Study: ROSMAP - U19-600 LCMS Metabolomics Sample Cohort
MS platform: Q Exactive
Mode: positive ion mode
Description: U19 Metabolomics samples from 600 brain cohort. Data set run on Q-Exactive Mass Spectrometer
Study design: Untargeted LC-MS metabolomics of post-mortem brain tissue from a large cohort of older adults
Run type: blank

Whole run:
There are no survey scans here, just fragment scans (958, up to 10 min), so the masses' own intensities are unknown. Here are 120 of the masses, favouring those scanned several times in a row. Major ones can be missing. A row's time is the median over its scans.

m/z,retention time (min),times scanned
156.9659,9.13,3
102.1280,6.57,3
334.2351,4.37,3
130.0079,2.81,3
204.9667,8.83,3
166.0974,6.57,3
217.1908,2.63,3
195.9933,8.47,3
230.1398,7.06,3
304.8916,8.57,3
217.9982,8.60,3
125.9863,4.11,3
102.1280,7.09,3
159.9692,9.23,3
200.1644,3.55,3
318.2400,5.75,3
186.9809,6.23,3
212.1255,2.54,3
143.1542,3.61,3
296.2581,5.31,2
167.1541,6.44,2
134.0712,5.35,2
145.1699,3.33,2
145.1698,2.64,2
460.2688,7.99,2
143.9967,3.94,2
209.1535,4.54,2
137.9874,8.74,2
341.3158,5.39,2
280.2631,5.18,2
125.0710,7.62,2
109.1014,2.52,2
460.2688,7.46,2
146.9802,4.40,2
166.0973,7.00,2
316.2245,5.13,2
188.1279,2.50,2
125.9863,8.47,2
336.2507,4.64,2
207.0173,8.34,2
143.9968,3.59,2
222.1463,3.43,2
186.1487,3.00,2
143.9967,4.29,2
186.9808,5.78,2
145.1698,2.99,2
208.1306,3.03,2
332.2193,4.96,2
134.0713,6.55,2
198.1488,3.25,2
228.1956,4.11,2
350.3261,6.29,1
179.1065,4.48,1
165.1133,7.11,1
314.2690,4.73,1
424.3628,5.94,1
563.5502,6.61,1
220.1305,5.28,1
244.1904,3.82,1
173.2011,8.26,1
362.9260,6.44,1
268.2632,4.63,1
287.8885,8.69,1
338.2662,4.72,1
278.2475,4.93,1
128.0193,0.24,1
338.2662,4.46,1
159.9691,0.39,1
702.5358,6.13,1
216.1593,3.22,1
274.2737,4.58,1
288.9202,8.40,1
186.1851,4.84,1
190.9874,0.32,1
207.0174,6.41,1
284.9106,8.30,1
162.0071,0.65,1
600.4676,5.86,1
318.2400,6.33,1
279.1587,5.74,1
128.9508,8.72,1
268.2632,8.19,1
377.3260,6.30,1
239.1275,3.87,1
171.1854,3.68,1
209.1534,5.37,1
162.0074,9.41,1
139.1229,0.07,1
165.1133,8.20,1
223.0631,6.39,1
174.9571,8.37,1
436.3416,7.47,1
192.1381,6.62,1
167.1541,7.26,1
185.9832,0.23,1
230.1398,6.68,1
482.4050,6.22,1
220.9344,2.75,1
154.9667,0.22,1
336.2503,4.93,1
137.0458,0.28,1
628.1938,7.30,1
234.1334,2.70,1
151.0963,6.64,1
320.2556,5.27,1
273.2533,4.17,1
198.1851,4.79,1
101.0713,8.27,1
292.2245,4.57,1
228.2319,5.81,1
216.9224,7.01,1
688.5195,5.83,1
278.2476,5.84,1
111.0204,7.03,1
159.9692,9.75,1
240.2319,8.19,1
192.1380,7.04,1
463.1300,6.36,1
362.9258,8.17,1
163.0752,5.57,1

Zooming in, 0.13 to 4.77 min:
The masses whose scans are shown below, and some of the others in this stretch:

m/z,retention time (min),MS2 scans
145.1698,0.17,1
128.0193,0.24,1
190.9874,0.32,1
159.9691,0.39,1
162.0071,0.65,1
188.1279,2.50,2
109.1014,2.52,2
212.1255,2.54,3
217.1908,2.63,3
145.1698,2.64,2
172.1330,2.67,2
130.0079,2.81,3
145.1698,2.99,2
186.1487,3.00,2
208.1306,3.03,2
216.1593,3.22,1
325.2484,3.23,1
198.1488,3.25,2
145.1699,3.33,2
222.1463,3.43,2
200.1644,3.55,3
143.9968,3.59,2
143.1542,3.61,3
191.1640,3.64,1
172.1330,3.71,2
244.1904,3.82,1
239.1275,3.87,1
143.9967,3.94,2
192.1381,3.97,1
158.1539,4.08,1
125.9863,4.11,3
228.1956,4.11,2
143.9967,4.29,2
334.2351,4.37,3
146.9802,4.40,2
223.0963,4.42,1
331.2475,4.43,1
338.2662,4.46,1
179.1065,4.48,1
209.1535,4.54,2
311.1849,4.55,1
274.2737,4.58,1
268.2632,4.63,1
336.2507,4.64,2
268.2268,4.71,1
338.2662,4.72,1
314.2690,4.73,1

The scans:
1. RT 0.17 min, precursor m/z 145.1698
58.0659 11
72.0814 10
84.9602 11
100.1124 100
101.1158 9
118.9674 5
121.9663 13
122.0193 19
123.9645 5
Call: Likely formula C8H20N2 ([M+H]+, ion C8H21N2+). (p = 0.92).
Fragment ions:
  58.0659 = C3H8N+ (C5H13N lost)
  72.0814 = C4H10N+ (C4H11N lost)
  100.1124 = C6H14N+ (C2H7N lost)

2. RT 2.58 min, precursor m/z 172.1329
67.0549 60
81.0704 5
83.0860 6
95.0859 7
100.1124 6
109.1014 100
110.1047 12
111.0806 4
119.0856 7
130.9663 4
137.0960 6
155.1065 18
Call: Composition C9H18NO2+; not identified further. (p = 1.00).
Fragment ions:
  67.0549 = C5H7+
  81.0704 = C6H9+ (C3H9NO2 lost)
  83.0860 = C6H11+ (C3H7NO2 lost)
  95.0859 = C7H11+ (C2H7NO2 lost)
  109.1014 = C8H13+ (CH5NO2 lost)
  111.0806 = C7H11O+ (C2H7NO lost)
  119.0856 = C9H11+ (2 H2O + NH3 lost)
  137.0960 = C9H13O+ (H2O + NH3 lost)
  155.1065 = C9H15O2+ (NH3 lost)

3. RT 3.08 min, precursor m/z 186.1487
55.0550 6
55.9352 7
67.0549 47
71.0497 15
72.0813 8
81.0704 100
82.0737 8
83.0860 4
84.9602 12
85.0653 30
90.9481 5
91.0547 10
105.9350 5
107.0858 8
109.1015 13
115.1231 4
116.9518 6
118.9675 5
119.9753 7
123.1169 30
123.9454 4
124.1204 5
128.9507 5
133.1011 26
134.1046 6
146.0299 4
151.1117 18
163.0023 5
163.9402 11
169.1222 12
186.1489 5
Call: Composition C10H20NO2+; not identified further. (p = 1.00).
Fragment ions:
  55.0550 = C4H7+
  67.0549 = C5H7+
  71.0497 = C4H7O+
  81.0704 = C6H9+
  83.0860 = C6H11+
  85.0653 = C5H9O+
  91.0547 = C7H7+
  107.0858 = C8H11+
  109.1015 = C8H13+ (C2H7NO2 lost)
  123.1169 = C9H15+ (CH5NO2 lost)
  133.1011 = C10H13+ (2 H2O + NH3 lost)
  151.1117 = C10H15O+ (H2O + NH3 lost)
  169.1222 = C10H17O2+ (NH3 lost)
  186.1489 = precursor

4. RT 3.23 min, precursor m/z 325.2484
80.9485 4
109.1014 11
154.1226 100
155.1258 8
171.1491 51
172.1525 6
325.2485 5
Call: Likely formula C18H32N2O3 ([M+H]+, ion C18H33N2O3+). (p = 0.82).
Fragment ions:
  109.1014 = C8H13+
  154.1226 = C9H16NO+
  171.1491 = C9H19N2O+
  325.2485 = precursor

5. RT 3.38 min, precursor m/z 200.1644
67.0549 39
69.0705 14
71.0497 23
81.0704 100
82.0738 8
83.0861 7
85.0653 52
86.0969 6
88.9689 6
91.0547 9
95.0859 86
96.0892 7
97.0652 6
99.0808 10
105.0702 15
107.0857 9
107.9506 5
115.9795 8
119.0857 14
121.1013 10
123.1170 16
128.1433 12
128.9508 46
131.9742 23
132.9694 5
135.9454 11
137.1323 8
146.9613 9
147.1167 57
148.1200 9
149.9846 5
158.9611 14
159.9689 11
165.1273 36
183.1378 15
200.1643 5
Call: Composition C11H22NO2+; not identified further. (p = 0.96).
Fragment ions:
  67.0549 = C5H7+
  69.0705 = C5H9+
  71.0497 = C4H7O+
  81.0704 = C6H9+
  83.0861 = C6H11+
  85.0653 = C5H9O+
  91.0547 = C7H7+
  95.0859 = C7H11+
  97.0652 = C6H9O+
  99.0808 = C6H11O+
  105.0702 = C8H9+
  107.0857 = C8H11+
  119.0857 = C9H11+
  121.1013 = C9H13+
  123.1170 = C9H15+ (C2H7NO2 lost)
  137.1323 = C10H17+ (CH5NO2 lost)
  147.1167 = C11H15+ (2 H2O + NH3 lost)
  165.1273 = C11H17O+ (H2O + NH3 lost)
  183.1378 = C11H19O2+ (NH3 lost)
  200.1643 = precursor

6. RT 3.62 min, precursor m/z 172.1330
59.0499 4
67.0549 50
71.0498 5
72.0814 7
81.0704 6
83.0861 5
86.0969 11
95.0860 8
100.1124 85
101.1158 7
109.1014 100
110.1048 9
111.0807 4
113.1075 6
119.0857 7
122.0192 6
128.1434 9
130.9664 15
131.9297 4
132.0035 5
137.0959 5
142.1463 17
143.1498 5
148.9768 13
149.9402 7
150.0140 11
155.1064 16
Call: Composition C9H18NO2+; not identified further. (p = 1.00).
Fragment ions:
  59.0499 = C3H7O+
  67.0549 = C5H7+
  71.0498 = C4H7O+
  81.0704 = C6H9+ (C3H9NO2 lost)
  83.0861 = C6H11+ (C3H7NO2 lost)
  95.0860 = C7H11+ (C2H7NO2 lost)
  109.1014 = C8H13+ (CH5NO2 lost)
  111.0807 = C7H11O+ (C2H7NO lost)
  119.0857 = C9H11+ (2 H2O + NH3 lost)
  137.0959 = C9H13O+ (H2O + NH3 lost)
  155.1064 = C9H15O2+ (NH3 lost)

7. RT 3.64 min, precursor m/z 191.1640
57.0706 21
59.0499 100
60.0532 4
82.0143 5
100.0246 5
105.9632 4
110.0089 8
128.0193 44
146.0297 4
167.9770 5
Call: Likely formula C10H22O3 ([M+H]+, ion C10H23O3+). (p = 0.91).
Chance of each structure for C10H22O3 [M+H]+:
  0.27 1-(1-butoxypropan-2-yloxy)propan-2-ol, CCCCOCC(C)OCC(C)O
  0.05 2-(2-butoxypropoxy)propan-1-ol, CCCCOC(C)COC(C)CO
  0.03 3-(3-butoxypropoxy)propan-1-ol, CCCCOCCCOCCCO (in silico)
  0.03 1-(2-butoxypropoxy)propan-2-ol, CCCCOC(C)COCC(C)O
  0.62 other
Fragment ions:
  57.0706 = C4H9+
  59.0499 = C3H7O+

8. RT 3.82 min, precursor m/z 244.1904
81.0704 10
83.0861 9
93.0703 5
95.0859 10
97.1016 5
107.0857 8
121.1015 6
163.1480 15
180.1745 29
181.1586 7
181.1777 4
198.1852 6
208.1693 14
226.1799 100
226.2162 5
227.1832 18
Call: Likely formula C13H25NO3 ([M+H]+, ion C13H26NO3+). (p = 0.97). Class: Fatty Acyls.
Chance of each structure for C13H25NO3 [M+H]+:
  0.21 13-amino-13-oxotridecanoic acid, NC(=O)CCCCCCCCCCCC(=O)O (in silico)
  0.79 other
Fragment ions:
  81.0704 = C6H9+
  83.0861 = C6H11+
  93.0703 = C7H9+
  95.0859 = C7H11+
  97.1016 = C7H13+
  107.0857 = C8H11+
  121.1015 = C9H13+
  163.1480 = C12H19+
  180.1745 = C12H22N+ (CH2O2 + H2O lost)
  181.1586 = C12H21O+ (CH5NO2 lost)
  198.1852 = C12H24NO+ (CH2O2 lost)
  208.1693 = C13H22NO+ (2 H2O lost)
  226.1799 = C13H24NO2+ (H2O lost)

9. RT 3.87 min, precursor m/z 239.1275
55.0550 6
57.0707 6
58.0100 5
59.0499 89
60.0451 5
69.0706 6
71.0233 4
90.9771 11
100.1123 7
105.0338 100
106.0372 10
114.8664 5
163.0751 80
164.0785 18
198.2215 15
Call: Likely formula C13H18O4 ([M+H]+, ion C13H19O4+). (p = 0.97).
Chance of each structure for C13H18O4 [M+H]+:
  0.05 1-(1-hydroxypropan-2-yloxy)propan-2-yl benzoate, CC(CO)OCC(C)OC(=O)c1ccccc1
  0.04 3-(3-hydroxypropoxy)propyl benzoate, O=C(OCCCOCCCO)c1ccccc1
  0.03 1-(2-hydroxypropoxy)propan-2-yl benzoate, CC(O)COCC(C)OC(=O)c1ccccc1
  0.88 other
Fragment ions:
  55.0550 = C4H7+
  57.0707 = C4H9+
  59.0499 = C3H7O+
  69.0706 = C5H9+
  105.0338 = C7H5O+
  163.0751 = C10H11O2+ (C3H8O2 lost)

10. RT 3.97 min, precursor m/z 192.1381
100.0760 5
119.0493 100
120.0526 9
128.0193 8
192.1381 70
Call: Composition C12H18NO+; not identified further. (p = 1.00). Class: Benzene and substituted derivatives.
Fragment ions:
  100.0760 = C5H10NO+ (C7H8 lost)
  119.0493 = C8H7O+ (C4H11N lost)
  192.1381 = precursor

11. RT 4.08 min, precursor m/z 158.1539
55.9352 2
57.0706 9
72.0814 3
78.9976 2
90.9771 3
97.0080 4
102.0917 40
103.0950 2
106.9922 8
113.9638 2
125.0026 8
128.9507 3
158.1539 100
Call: Composition C9H20NO+; not identified further. (p = 1.00).
Fragment ions:
  57.0706 = C4H9+
  72.0814 = C4H10N+ (C5H10O lost)
  102.0917 = C5H12NO+ (C4H8 lost)
  158.1539 = precursor

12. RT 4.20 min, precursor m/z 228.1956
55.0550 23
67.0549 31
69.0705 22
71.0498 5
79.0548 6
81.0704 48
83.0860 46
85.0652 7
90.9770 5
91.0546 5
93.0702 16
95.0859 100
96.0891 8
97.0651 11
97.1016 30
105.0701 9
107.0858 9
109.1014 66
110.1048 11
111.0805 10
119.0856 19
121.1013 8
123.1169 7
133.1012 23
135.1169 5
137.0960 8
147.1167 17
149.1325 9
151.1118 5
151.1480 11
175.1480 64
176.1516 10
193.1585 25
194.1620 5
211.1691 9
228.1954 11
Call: Composition C13H26NO2+; not identified further. (p = 1.00). Class: Fatty Acyls.
Fragment ions:
  55.0550 = C4H7+
  67.0549 = C5H7+
  69.0705 = C5H9+
  71.0498 = C4H7O+
  79.0548 = C6H7+
  81.0704 = C6H9+
  83.0860 = C6H11+
  85.0652 = C5H9O+
  91.0546 = C7H7+
  93.0702 = C7H9+
  95.0859 = C7H11+
  97.0651 = C6H9O+
  97.1016 = C7H13+
  105.0701 = C8H9+
  107.0858 = C8H11+
  109.1014 = C8H13+
  111.0805 = C7H11O+
  119.0856 = C9H11+
  121.1013 = C9H13+
  123.1169 = C9H15+
  133.1012 = C10H13+
  135.1169 = C10H15+
  147.1167 = C11H15+
  149.1325 = C11H17+
  151.1118 = C10H15O+
  151.1480 = C11H19+ (C2H7NO2 lost)
  175.1480 = C13H19+ (2 H2O + NH3 lost)
  193.1585 = C13H21O+ (H2O + NH3 lost)
  211.1691 = C13H23O2+ (NH3 lost)
  228.1954 = precursor

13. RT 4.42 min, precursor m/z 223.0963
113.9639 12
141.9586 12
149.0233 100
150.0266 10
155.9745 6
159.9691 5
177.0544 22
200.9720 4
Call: [M+H]+ of C12H14O4: Diethyl phthalate, CCOC(=O)c1ccccc1C(=O)OCC. (p = 0.95). Class: Benzene and substituted derivatives.
Chance of each structure for C12H14O4 [M+H]+:
  0.95 Diethyl phthalate, CCOC(=O)c1ccccc1C(=O)OCC
  0.05 other
Fragment ions:
  149.0233 = C8H5O3+ (C4H10O lost)
  177.0544 = C10H9O3+ (C2H6O lost)

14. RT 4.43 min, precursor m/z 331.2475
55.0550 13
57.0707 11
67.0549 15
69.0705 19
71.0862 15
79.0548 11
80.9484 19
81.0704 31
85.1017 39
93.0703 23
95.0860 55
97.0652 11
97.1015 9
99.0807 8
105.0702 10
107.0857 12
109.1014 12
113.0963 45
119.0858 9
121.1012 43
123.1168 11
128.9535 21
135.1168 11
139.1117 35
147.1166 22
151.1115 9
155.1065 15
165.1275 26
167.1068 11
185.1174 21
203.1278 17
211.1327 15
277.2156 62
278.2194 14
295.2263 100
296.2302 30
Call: Likely formula C18H34O5 ([M+H]+, ion C18H35O5+). (p = 0.97).
Fragment ions:
  55.0550 = C4H7+
  57.0707 = C4H9+
  67.0549 = C5H7+
  69.0705 = C5H9+
  71.0862 = C5H11+
  79.0548 = C6H7+
  81.0704 = C6H9+
  85.1017 = C6H13+
  93.0703 = C7H9+
  95.0860 = C7H11+
  97.0652 = C6H9O+
  97.1015 = C7H13+
  99.0807 = C6H11O+
  105.0702 = C8H9+
  107.0857 = C8H11+
  109.1014 = C8H13+
  113.0963 = C7H13O+
  119.0858 = C9H11+
  121.1012 = C9H13+
  123.1168 = C9H15+
  135.1168 = C10H15+
  139.1117 = C9H15O+
  147.1166 = C11H15+
  151.1115 = C10H15O+
  155.1065 = C9H15O2+
  165.1275 = C11H17O+
  167.1068 = C10H15O2+
  185.1174 = C10H17O3+
  203.1278 = C10H19O4+
  295.2263 = C18H31O3+ (2 H2O lost)

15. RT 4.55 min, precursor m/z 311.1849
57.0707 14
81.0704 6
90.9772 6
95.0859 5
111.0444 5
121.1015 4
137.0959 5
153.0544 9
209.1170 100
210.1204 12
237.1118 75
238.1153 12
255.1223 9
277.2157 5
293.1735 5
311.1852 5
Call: Tentative composition C17H27O5+. (p = 0.83).
Fragment ions:
  57.0707 = C4H9+
  81.0704 = C6H9+
  95.0859 = C7H11+
  111.0444 = C6H7O2+
  121.1015 = C9H13+
  137.0959 = C9H13O+
  153.0544 = C8H9O3+
  209.1170 = C12H17O3+
  237.1118 = C13H17O4+ (C4H10O lost)
  255.1223 = C13H19O5+ (C4H8 lost)
  311.1852 = precursor

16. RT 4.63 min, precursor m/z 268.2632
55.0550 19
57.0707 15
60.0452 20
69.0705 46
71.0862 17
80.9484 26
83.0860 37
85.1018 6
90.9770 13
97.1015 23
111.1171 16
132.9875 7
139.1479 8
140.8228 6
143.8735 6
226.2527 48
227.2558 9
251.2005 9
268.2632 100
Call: Tentative composition C17H34NO+. (p = 0.80).
Fragment ions:
  55.0550 = C4H7+
  57.0707 = C4H9+
  60.0452 = C2H6NO+
  69.0705 = C5H9+
  71.0862 = C5H11+
  83.0860 = C6H11+
  85.1018 = C6H13+
  97.1015 = C7H13+
  111.1171 = C8H15+
  139.1479 = C10H19+
  226.2527 = C15H32N+ (C2H2O lost)
  268.2632 = precursor

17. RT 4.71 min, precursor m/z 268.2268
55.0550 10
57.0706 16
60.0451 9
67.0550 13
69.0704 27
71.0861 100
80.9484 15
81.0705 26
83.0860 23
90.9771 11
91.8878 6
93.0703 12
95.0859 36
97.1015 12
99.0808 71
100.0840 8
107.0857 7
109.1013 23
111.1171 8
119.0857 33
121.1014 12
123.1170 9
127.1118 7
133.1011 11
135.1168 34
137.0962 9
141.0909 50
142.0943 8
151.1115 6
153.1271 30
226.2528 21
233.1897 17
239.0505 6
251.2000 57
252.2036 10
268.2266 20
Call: Composition C16H30NO2+; not identified further. (p = 0.96).
Fragment ions:
  55.0550 = C4H7+
  57.0706 = C4H9+
  60.0451 = C2H6NO+
  67.0550 = C5H7+
  69.0704 = C5H9+
  71.0861 = C5H11+
  81.0705 = C6H9+
  83.0860 = C6H11+
  93.0703 = C7H9+
  95.0859 = C7H11+
  97.1015 = C7H13+
  99.0808 = C6H11O+
  107.0857 = C8H11+
  109.1013 = C8H13+
  111.1171 = C8H15+
  119.0857 = C9H11+
  121.1014 = C9H13+
  123.1170 = C9H15+
  127.1118 = C8H15O+
  133.1011 = C10H13+
  135.1168 = C10H15+
  137.0962 = C9H13O+
  141.0909 = C8H13O2+
  151.1115 = C10H15O+
  153.1271 = C10H17O+
  233.1897 = C16H25O+ (H2O + NH3 lost)
  251.2000 = C16H27O2+ (NH3 lost)
  268.2266 = precursor

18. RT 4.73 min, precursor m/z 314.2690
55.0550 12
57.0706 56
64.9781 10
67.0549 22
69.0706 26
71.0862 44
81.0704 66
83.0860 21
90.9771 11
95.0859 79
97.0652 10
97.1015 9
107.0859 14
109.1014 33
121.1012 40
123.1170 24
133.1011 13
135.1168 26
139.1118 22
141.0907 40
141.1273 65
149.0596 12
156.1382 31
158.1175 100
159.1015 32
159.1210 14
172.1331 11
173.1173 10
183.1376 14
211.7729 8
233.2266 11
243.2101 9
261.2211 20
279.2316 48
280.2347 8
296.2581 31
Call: Composition C18H36NO3+; not identified further. (p = 1.00).
Fragment ions:
  55.0550 = C4H7+
  57.0706 = C4H9+
  67.0549 = C5H7+
  69.0706 = C5H9+
  71.0862 = C5H11+
  81.0704 = C6H9+
  83.0860 = C6H11+
  95.0859 = C7H11+
  97.0652 = C6H9O+
  97.1015 = C7H13+
  107.0859 = C8H11+
  109.1014 = C8H13+
  121.1012 = C9H13+
  123.1170 = C9H15+
  133.1011 = C10H13+
  135.1168 = C10H15+
  139.1118 = C9H15O+
  141.0907 = C8H13O2+
  141.1273 = C9H17O+
  156.1382 = C9H18NO+
  158.1175 = C8H16NO2+
  159.1015 = C8H15O3+
  172.1331 = C9H18NO2+
  173.1173 = C9H17O3+
  183.1376 = C11H19O2+
  233.2266 = C17H29+
  261.2211 = C18H29O+ (2 H2O + NH3 lost)
  279.2316 = C18H31O2+ (H2O + NH3 lost)
  296.2581 = C18H34NO2+ (H2O lost)

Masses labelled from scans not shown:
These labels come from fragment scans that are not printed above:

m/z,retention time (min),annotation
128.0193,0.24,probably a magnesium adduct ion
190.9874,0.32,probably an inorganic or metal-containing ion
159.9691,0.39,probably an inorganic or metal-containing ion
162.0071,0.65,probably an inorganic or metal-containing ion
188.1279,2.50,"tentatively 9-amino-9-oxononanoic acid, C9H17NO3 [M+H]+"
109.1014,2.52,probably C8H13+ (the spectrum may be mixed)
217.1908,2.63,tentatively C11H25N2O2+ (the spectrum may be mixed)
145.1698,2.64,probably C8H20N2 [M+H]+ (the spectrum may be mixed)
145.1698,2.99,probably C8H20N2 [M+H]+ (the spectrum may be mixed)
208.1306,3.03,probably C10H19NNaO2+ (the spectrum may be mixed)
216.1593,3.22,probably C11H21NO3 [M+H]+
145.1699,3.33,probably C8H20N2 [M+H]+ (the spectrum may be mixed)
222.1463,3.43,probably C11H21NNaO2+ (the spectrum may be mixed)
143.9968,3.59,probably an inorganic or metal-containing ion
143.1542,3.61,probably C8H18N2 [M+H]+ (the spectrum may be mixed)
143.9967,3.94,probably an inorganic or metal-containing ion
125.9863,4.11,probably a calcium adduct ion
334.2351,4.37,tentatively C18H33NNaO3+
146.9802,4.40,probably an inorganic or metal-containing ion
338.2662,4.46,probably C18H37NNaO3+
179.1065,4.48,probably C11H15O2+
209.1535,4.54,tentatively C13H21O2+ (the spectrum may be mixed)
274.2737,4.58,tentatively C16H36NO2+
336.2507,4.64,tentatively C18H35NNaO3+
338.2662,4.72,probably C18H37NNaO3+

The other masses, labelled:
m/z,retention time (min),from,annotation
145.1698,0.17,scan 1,probably C8H20N2 [M+H]+
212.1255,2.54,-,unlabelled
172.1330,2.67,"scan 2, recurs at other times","C9H18NO2+ (perhaps background, or a peak's tail)"
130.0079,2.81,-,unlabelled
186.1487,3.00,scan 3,C10H20NO2+
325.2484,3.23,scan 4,probably C18H32N2O3 [M+H]+
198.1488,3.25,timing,probably [M+H-H2O]+ of the molecule that gives 216.1593 (C11H21NO3)
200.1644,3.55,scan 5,C11H22NO2+
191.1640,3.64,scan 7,probably C10H22O3 [M+H]+
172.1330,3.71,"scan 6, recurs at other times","C9H18NO2+ (perhaps background, or a peak's tail)"
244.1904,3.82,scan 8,probably C13H25NO3 [M+H]+
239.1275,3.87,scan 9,probably C13H18O4 [M+H]+
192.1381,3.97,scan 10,C12H18NO+
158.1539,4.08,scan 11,C9H20NO+
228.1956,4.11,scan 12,C13H26NO2+
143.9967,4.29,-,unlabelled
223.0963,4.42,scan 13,"Diethyl phthalate, C12H14O4 [M+H]+, usually a lab contaminant"
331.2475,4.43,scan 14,probably C18H34O5 [M+H]+
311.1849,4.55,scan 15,tentatively C17H27O5+
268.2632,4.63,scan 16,tentatively C17H34NO+
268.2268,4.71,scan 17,C16H30NO2+
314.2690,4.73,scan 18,C18H36NO3+

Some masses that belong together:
- At 3.22 min, 2 masses probably come from one molecule, C11H21NO3: 216.1593 [M+H]+ and 198.1488 [M+H-H2O]+.